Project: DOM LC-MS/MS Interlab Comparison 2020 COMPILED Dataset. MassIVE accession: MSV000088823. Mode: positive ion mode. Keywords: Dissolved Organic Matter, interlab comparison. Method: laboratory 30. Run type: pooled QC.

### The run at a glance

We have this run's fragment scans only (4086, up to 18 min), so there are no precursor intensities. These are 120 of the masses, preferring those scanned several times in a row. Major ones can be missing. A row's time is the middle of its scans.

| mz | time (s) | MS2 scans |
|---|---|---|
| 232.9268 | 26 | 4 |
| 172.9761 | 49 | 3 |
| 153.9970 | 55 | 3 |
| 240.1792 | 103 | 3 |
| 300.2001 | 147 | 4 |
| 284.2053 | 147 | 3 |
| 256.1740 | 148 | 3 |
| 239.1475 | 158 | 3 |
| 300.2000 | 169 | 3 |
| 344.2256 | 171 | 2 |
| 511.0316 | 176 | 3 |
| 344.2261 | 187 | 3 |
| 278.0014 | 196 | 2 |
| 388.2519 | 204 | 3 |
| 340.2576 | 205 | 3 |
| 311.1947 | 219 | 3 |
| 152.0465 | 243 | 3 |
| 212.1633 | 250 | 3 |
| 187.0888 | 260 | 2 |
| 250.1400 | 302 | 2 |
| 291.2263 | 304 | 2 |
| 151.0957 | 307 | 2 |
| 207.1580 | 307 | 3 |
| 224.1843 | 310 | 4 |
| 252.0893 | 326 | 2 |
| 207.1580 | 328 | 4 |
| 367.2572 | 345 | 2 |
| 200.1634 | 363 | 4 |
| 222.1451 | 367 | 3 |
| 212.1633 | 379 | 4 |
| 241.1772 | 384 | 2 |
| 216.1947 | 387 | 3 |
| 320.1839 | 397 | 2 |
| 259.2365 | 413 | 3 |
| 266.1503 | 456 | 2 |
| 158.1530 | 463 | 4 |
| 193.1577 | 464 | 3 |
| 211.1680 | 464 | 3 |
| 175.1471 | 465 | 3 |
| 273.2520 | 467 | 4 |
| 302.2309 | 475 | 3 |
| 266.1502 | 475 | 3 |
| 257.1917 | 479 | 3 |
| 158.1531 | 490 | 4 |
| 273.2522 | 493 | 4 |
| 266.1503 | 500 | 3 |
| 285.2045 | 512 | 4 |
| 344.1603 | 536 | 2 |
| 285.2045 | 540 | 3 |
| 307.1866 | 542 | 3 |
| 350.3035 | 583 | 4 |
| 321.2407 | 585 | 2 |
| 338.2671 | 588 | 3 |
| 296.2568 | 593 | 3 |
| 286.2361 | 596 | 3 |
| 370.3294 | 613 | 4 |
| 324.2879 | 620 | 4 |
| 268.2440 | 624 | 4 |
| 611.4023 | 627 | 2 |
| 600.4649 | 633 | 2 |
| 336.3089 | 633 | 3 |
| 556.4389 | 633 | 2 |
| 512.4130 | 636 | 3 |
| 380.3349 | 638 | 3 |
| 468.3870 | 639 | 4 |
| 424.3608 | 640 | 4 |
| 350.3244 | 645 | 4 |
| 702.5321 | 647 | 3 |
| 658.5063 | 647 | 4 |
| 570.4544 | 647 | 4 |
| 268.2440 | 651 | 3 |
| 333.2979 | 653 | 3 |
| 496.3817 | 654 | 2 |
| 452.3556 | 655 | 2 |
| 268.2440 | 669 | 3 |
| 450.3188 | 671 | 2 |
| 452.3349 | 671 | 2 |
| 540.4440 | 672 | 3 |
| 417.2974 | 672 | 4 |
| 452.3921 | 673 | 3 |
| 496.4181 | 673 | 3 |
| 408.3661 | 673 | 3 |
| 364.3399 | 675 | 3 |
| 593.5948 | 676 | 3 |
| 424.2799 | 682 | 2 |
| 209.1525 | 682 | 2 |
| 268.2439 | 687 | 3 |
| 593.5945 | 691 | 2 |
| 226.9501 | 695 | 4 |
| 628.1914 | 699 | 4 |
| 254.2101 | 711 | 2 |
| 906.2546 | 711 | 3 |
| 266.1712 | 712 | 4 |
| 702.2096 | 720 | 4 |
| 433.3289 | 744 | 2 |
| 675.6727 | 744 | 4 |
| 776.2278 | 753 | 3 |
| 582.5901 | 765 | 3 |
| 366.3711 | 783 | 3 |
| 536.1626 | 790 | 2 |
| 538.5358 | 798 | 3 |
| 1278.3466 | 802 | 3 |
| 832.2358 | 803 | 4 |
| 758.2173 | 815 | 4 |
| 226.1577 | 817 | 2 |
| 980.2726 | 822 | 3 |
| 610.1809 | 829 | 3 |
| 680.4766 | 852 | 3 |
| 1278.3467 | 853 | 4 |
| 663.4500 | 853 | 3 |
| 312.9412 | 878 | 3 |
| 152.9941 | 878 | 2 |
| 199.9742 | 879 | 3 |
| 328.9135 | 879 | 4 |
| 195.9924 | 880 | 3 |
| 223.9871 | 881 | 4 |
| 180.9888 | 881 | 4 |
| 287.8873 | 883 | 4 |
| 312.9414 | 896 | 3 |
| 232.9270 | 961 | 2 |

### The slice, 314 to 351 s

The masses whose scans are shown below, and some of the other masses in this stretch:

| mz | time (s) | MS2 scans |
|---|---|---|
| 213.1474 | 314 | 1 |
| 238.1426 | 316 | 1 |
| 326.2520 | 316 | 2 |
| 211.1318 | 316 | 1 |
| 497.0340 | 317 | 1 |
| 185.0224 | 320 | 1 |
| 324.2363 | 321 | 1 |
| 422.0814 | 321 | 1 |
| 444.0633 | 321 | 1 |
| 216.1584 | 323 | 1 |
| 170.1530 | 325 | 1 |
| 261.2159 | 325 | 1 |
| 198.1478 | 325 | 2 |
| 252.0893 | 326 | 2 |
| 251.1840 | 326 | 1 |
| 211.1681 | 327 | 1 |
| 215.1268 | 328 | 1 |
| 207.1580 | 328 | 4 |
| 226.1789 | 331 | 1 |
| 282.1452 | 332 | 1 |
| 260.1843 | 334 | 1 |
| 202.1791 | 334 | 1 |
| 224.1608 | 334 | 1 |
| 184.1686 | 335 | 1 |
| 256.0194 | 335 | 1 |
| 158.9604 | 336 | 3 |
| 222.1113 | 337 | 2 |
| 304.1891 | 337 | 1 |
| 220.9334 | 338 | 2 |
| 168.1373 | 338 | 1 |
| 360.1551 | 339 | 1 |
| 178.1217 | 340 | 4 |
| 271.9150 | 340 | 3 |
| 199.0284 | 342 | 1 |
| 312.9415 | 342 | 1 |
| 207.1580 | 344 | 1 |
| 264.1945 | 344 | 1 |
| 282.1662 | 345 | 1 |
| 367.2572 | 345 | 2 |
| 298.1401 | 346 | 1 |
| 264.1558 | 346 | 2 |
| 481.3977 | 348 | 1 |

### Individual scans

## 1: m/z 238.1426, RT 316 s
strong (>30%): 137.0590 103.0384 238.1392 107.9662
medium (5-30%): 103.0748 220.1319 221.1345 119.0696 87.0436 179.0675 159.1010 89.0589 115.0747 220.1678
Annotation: C13H20NO3+; most likely C13H19NO3 as [M+H]+. No structure assigned. Estimated probability 0.75.
Assigned peaks:
- 87.0436: C4H7O2+ loss of C9H13NO
- 103.0384: C4H7O3+ loss of C9H13N
- 103.0748: C5H11O2+ loss of C8H9NO
- 115.0747: C6H11O2+ loss of C7H9NO
- 119.0696: C5H11O3+ loss of C8H9N
- 137.0590: C8H9O2+ loss of C5H11NO
- 159.1010: C8H15O3+ loss of C5H5N
- 220.1319: C13H18NO2+ loss of H2O

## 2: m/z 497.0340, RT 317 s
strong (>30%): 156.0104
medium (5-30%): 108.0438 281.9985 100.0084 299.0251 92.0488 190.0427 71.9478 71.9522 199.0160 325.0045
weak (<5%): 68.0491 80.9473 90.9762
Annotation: C17H17N6O6S3+; most likely C17H16N6O6S3 as [M+H]+. No structure assigned. Estimated probability 0.98. Likely class: Benzene and substituted derivatives.
Assigned peaks:
- 68.0491: C4H6N+
- 92.0488: C6H6N+
- 108.0438: C6H6NO+
- 156.0104: C6H6NO2S+
- 190.0427: C9H8N3S+
- 299.0251: C10H11N4O3S2+ loss of C7H6N2O3S
- 325.0045: C11H9N4O4S2+ loss of C6H8N2O2S

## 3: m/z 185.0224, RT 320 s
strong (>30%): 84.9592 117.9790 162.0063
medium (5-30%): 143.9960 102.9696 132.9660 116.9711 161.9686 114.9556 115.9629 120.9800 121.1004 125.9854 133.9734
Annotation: Reads as inorganic or metal-containing ion. Estimated probability 0.80.

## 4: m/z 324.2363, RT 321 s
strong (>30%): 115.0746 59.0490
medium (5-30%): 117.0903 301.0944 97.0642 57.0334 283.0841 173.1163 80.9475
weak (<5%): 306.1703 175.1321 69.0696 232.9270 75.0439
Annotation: C15H34NO6+; most likely C15H30O6 as [M+NH4]+. No structure assigned. Estimated probability 0.97.
Assigned peaks:
- 57.0334: C3H5O+
- 59.0490: C3H7O+
- 97.0642: C6H9O+
- 115.0746: C6H11O2+
- 117.0903: C6H13O2+
- 173.1163: C9H17O3+

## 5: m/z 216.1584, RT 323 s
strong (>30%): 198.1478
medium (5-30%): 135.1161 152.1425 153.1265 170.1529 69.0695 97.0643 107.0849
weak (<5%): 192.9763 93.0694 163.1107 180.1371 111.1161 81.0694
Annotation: C11H22NO3+; most likely C11H21NO3 as [M+H]+. No structure assigned. Estimated probability 1.00.
Assigned peaks:
- 69.0695: C5H9+ loss of C6H13NO3
- 93.0694: C7H9+
- 97.0643: C6H9O+ loss of C5H13NO2
- 107.0849: C8H11+
- 135.1161: C10H15+
- 152.1425: C10H18N+ loss of CH2O2 + H2O
- 153.1265: C10H17O+ loss of CH5NO2
- 170.1529: C10H20NO+ loss of CH2O2
- 198.1478: C11H20NO2+ loss of H2O
Possible structures for C11H21NO3 [M+H]+ (probability):
- 0.19 11-amino-11-oxoundecanoic acid, NC(=O)CCCCCCCCCC(=O)O (in silico)
- 0.03 11-amino-2-oxoundecanoic acid, NCCCCCCCCCC(=O)C(=O)O
- 0.78 other

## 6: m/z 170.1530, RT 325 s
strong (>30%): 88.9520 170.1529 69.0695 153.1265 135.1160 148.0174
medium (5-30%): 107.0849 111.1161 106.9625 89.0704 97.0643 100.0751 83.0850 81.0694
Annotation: C10H20NO+; most likely C10H19NO as [M+H]+. No structure assigned. Estimated probability 0.82.
Assigned peaks:
- 69.0695: C5H9+ loss of C5H11NO
- 81.0694: C6H9+ loss of C4H11NO
- 83.0850: C6H11+ loss of C4H9NO
- 97.0643: C6H9O+ loss of C4H11N
- 100.0751: C5H10NO+ loss of C5H10
- 107.0849: C8H11+
- 111.1161: C8H15+ loss of C2H5NO
- 135.1160: C10H15+ loss of H2O + NH3
- 153.1265: C10H17O+ loss of NH3
- 170.1529: C10H20NO+ (precursor)

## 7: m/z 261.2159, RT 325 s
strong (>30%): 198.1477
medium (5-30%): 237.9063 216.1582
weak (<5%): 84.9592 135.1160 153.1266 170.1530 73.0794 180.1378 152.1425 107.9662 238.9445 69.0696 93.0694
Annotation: C13H29N2O3+; most likely C13H25NO3 as [M+NH4]+. No structure assigned. Estimated probability 0.71.
Assigned peaks:
- 135.1160: C10H15+
- 198.1477: C11H20NO2+
- 216.1582: C11H22NO3+ loss of C2H7N
Possible structures for C13H25NO3 [M+NH4]+ (probability):
- 0.17 CN(C)C(=O)CCCCCCCCCC(=O)O (in silico)
- 0.05 11-(ethylamino)-11-oxoundecanoic acid, CCNC(=O)CCCCCCCCCC(=O)O
- 0.78 other

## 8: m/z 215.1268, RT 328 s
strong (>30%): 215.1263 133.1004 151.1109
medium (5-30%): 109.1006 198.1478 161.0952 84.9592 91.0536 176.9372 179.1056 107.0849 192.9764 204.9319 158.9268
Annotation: C11H19O4+; most likely C11H18O4 as [M+H]+. No structure assigned. Estimated probability 0.95.
Assigned peaks:
- 91.0536: C7H7+
- 107.0849: C8H11+ loss of C3H8O4
- 109.1006: C8H13+ loss of C3H6O4
- 133.1004: C10H13+
- 151.1109: C10H15O+ loss of CH2O2 + H2O
- 161.0952: C11H13O+ loss of 3 H2O
- 179.1056: C11H15O2+ loss of 2 H2O
- 215.1263: C11H19O4+ (precursor)

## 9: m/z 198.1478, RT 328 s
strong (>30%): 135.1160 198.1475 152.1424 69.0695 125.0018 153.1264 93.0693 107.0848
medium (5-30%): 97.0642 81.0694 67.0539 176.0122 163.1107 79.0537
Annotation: Comes out with scan 5, and the two masses fit one molecule, C11H21NO3, as [M+H]+ there and [M+H-H2O]+ here. That would make the ion C11H20NO2+.
Assigned peaks:
- 67.0539: C5H7+ loss of C6H13NO2
- 69.0695: C5H9+ loss of C6H11NO2
- 79.0537: C6H7+ loss of C5H13NO2
- 81.0694: C6H9+ loss of C5H11NO2
- 93.0693: C7H9+ loss of C4H11NO2
- 97.0642: C6H9O+ loss of C5H11NO
- 107.0848: C8H11+ loss of C3H9NO2
- 135.1160: C10H15+ loss of CH5NO2
- 152.1424: C10H18N+ loss of CH2O2
- 153.1264: C10H17O+ loss of CH3NO
- 163.1107: C11H15O+ loss of H2O + NH3
- 198.1475: C11H20NO2+ (precursor)

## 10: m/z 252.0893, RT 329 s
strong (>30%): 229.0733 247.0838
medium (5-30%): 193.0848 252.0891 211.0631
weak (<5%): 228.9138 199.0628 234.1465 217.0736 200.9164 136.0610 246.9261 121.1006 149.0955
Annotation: Reads as metal adduct ion. Estimated probability 0.76.

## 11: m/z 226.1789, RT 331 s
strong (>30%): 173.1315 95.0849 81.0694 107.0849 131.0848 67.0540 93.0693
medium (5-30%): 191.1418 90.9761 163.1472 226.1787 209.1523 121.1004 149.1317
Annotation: Composition C13H24NO2+; not identified further. Estimated probability 1.00.
Assigned peaks:
- 67.0540: C5H7+ loss of C8H17NO2
- 81.0694: C6H9+ loss of C7H15NO2
- 93.0693: C7H9+ loss of C6H15NO2
- 95.0849: C7H11+ loss of C6H13NO2
- 107.0849: C8H11+ loss of C5H13NO2
- 121.1004: C9H13+ loss of C4H11NO2
- 131.0848: C10H11+
- 149.1317: C11H17+ loss of C2H7NO2
- 163.1472: C12H19+ loss of CH5NO2
- 173.1315: C13H17+ loss of 2 H2O + NH3
- 191.1418: C13H19O+ loss of H2O + NH3
- 209.1523: C13H21O2+ loss of NH3
- 226.1787: C13H24NO2+ (precursor)

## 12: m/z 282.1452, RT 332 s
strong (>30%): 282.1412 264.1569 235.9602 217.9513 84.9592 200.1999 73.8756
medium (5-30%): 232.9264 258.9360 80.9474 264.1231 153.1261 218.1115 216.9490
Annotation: Fragments with one fitting formula: 153.1261 C10H17O+. No confident formula. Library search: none.

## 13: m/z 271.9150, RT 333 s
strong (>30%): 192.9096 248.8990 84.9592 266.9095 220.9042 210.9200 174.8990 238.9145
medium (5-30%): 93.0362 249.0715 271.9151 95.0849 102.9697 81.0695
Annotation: Reads as inorganic or metal-containing ion. Estimated probability 0.80.

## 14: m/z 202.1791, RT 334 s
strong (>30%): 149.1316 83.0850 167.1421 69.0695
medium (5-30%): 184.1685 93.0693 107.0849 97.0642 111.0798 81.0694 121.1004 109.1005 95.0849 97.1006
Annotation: Composition C11H24NO2+; not identified further. Estimated probability 1.00.
Assigned peaks:
- 69.0695: C5H9+ loss of C6H15NO2
- 81.0694: C6H9+
- 83.0850: C6H11+ loss of C5H13NO2
- 93.0693: C7H9+
- 95.0849: C7H11+
- 97.0642: C6H9O+
- 97.1006: C7H13+ loss of C4H11NO2
- 107.0849: C8H11+
- 109.1005: C8H13+
- 111.0798: C7H11O+
- 121.1004: C9H13+
- 149.1316: C11H17+ loss of 2 H2O + NH3
- 167.1421: C11H19O+ loss of H2O + NH3
- 184.1685: C11H22NO+ loss of H2O

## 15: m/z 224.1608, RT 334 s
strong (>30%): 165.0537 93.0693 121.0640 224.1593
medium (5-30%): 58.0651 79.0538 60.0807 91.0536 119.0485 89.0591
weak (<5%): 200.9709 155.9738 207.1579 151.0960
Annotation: Composition C11H23NNaO2+; not identified further. This ion alone may not settle the call.

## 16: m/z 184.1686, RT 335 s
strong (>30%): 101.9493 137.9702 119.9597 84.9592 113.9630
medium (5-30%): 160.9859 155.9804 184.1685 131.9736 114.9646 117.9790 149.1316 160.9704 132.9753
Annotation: Composition C11H22NO+; not identified further. Much of the strong signal is not assigned to this ion.

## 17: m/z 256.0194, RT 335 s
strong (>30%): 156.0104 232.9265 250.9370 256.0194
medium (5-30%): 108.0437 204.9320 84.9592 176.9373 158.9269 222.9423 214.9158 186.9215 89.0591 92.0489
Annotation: Sulfathiazole, Nc1ccc(S(=O)(=O)Nc2nccs2)cc1 or a close isomer (C9H9N3O2S2, [M+H]+). Much of the strong signal is not assigned to this ion.

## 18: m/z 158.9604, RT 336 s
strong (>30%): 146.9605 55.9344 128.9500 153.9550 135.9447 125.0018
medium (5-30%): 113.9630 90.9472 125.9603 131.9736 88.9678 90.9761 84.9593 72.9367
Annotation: Reads as inorganic or metal-containing ion. Estimated probability 0.80.

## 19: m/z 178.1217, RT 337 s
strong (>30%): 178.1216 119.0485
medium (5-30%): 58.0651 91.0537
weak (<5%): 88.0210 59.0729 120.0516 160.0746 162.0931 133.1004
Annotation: Composition C11H16NO+; not identified further. Estimated probability 1.00. Likely class: Benzene and substituted derivatives.
Assigned peaks:
- 58.0651: C3H8N+ loss of C8H8O
- 91.0537: C7H7+ loss of C4H9NO
- 119.0485: C8H7O+ loss of C3H9N
- 178.1216: C11H16NO+ (precursor)

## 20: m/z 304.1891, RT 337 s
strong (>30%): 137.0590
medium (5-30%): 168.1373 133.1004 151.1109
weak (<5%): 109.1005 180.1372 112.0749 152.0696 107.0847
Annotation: Composition C18H26NO3+; not identified further. Estimated probability 1.00. Likely class: Phenols.
Assigned peaks:
- 133.1004: C10H13+ loss of C8H13NO3
- 137.0590: C8H9O2+ loss of C10H17NO
- 151.1109: C10H15O+ loss of C8H11NO2
- 168.1373: C10H18NO+ loss of C8H8O2

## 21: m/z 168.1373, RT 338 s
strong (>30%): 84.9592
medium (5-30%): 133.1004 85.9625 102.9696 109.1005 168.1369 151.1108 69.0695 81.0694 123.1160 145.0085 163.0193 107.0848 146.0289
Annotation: Composition C10H18NO+; not identified further. Much of the strong signal is not assigned to this ion.

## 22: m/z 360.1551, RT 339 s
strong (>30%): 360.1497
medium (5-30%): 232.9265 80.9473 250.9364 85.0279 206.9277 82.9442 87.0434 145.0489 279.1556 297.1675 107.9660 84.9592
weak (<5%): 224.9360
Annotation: Fragments with one fitting formula: 145.0489 C6H9O4+, 87.0434 C4H7O2+, 85.0279 C4H5O2+. No confident formula. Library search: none.

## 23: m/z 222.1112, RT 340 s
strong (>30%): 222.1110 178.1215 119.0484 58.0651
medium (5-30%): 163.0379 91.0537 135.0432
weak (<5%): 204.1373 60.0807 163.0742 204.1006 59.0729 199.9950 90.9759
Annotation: Composition C12H16NO3+; not identified further. Estimated probability 1.00.
Assigned peaks:
- 58.0651: C3H8N+ loss of C9H8O3
- 60.0807: C3H10N+ loss of C9H6O3
- 91.0537: C7H7+ loss of C5H9NO3
- 119.0484: C8H7O+ loss of C4H9NO2
- 135.0432: C8H7O2+ loss of C4H9NO
- 163.0379: C9H7O3+ loss of C3H9N
- 163.0742: C10H11O2+ loss of C2H5NO
- 178.1215: C11H16NO+ loss of CO2
- 204.1006: C12H14NO2+ loss of H2O
- 222.1110: C12H16NO3+ (precursor)
Possible structures for C12H16NO3 [M]+ (probability):
- 0.09 C[N+](C)(C)CC(=O)c1ccc(C(=O)O)cc1 (in silico)
- 0.07 C[N+](C)(C)C(C(=O)O)C(=O)c1ccccc1 (in silico)
- 0.84 other

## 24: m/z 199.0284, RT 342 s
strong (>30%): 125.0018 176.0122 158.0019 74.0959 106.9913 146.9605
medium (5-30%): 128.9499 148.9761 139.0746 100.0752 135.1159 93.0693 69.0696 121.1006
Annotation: No confident formula. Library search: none.

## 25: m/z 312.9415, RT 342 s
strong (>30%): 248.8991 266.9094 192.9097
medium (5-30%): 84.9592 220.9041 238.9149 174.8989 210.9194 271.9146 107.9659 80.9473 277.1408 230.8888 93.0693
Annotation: Reads as inorganic or metal-containing ion. Estimated probability 0.80.

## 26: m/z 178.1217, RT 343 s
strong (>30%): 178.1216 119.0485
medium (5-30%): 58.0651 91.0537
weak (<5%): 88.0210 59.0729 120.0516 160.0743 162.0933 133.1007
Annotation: Composition C11H16NO+; not identified further. Estimated probability 1.00. Likely class: Benzene and substituted derivatives.
Assigned peaks:
- 58.0651: C3H8N+ loss of C8H8O
- 91.0537: C7H7+ loss of C4H9NO
- 119.0485: C8H7O+ loss of C3H9N
- 178.1216: C11H16NO+ (precursor)

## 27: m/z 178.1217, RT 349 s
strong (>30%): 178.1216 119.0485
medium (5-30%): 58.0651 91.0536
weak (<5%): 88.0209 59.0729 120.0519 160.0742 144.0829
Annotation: Composition C11H16NO+; not identified further. Estimated probability 1.00. Likely class: Benzene and substituted derivatives.
Assigned peaks:
- 58.0651: C3H8N+ loss of C8H8O
- 91.0536: C7H7+ loss of C4H9NO
- 119.0485: C8H7O+ loss of C3H9N
- 178.1216: C11H16NO+ (precursor)

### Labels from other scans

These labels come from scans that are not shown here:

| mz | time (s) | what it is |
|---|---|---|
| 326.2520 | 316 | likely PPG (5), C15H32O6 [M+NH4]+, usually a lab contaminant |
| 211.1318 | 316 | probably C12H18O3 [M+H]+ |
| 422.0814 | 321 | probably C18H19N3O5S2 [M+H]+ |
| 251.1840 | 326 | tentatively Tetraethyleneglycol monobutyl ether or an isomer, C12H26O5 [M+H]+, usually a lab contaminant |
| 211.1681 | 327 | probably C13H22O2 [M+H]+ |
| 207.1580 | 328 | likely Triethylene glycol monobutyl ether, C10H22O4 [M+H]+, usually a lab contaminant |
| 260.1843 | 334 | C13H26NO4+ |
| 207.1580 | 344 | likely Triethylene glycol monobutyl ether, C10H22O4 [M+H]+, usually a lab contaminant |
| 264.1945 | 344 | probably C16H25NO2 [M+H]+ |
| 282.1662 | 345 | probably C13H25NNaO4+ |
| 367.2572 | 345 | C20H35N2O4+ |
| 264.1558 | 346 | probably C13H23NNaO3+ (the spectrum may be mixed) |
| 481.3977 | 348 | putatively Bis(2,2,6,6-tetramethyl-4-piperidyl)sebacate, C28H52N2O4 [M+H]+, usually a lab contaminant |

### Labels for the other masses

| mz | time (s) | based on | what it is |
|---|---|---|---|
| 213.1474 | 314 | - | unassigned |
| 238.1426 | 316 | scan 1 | probably C13H19NO3 [M+H]+ |
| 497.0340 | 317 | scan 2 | probably C17H16N6O6S3 [M+H]+ |
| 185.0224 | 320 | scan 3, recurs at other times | probably an inorganic or metal-containing ion (perhaps background, or a peak's tail) |
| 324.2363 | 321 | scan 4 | probably C15H30O6 [M+NH4]+ |
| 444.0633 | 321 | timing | probably [M+Na]+ of the molecule that gives 422.0814 (C18H19N3O5S2) |
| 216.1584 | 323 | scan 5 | probably C11H21NO3 [M+H]+ |
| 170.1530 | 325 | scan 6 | probably C10H19NO [M+H]+ |
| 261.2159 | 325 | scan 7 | probably C13H25NO3 [M+NH4]+ |
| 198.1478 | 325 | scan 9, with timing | probably [M+H-H2O]+ of the molecule that gives 216.1584 (C11H21NO3) |
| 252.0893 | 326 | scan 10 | probably a metal adduct ion |
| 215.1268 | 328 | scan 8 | probably C11H18O4 [M+H]+ |
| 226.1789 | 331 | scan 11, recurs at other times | C13H24NO2+ (perhaps background, or a peak's tail) |
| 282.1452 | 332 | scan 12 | unassigned |
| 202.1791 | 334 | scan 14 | C11H24NO2+ |
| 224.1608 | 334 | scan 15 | probably C11H23NNaO2+ |
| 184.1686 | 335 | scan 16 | probably C11H22NO+ (the spectrum may be mixed) |
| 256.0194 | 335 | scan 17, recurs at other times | likely Sulfathiazole or an isomer, C9H9N3O2S2 [M+H]+ (the spectrum may be mixed), often an added standard (perhaps background, or a peak's tail) |
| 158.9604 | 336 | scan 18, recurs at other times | probably an inorganic or metal-containing ion (perhaps background, or a peak's tail) |
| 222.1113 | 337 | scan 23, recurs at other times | C12H16NO3+ (perhaps background, or a peak's tail) |
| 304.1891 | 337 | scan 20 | C18H26NO3+ |
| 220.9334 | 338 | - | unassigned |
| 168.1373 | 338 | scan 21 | probably C10H18NO+ (the spectrum may be mixed) |
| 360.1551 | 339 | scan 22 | unassigned |
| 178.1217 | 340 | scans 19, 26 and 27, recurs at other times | C11H16NO+ (perhaps background, or a peak's tail) |
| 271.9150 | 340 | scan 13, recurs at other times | probably an inorganic or metal-containing ion (perhaps background, or a peak's tail) |
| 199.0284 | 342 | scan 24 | unassigned |
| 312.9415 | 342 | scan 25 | probably an inorganic or metal-containing ion |
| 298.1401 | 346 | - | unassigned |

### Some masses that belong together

- At 321 s, 2 masses probably come from one molecule, C18H19N3O5S2: 422.0814 [M+H]+ and 444.0633 [M+Na]+.
- At 323 s, 2 masses probably come from one molecule, C11H21NO3: 216.1584 [M+H]+ and 198.1478 [M+H-H2O]+.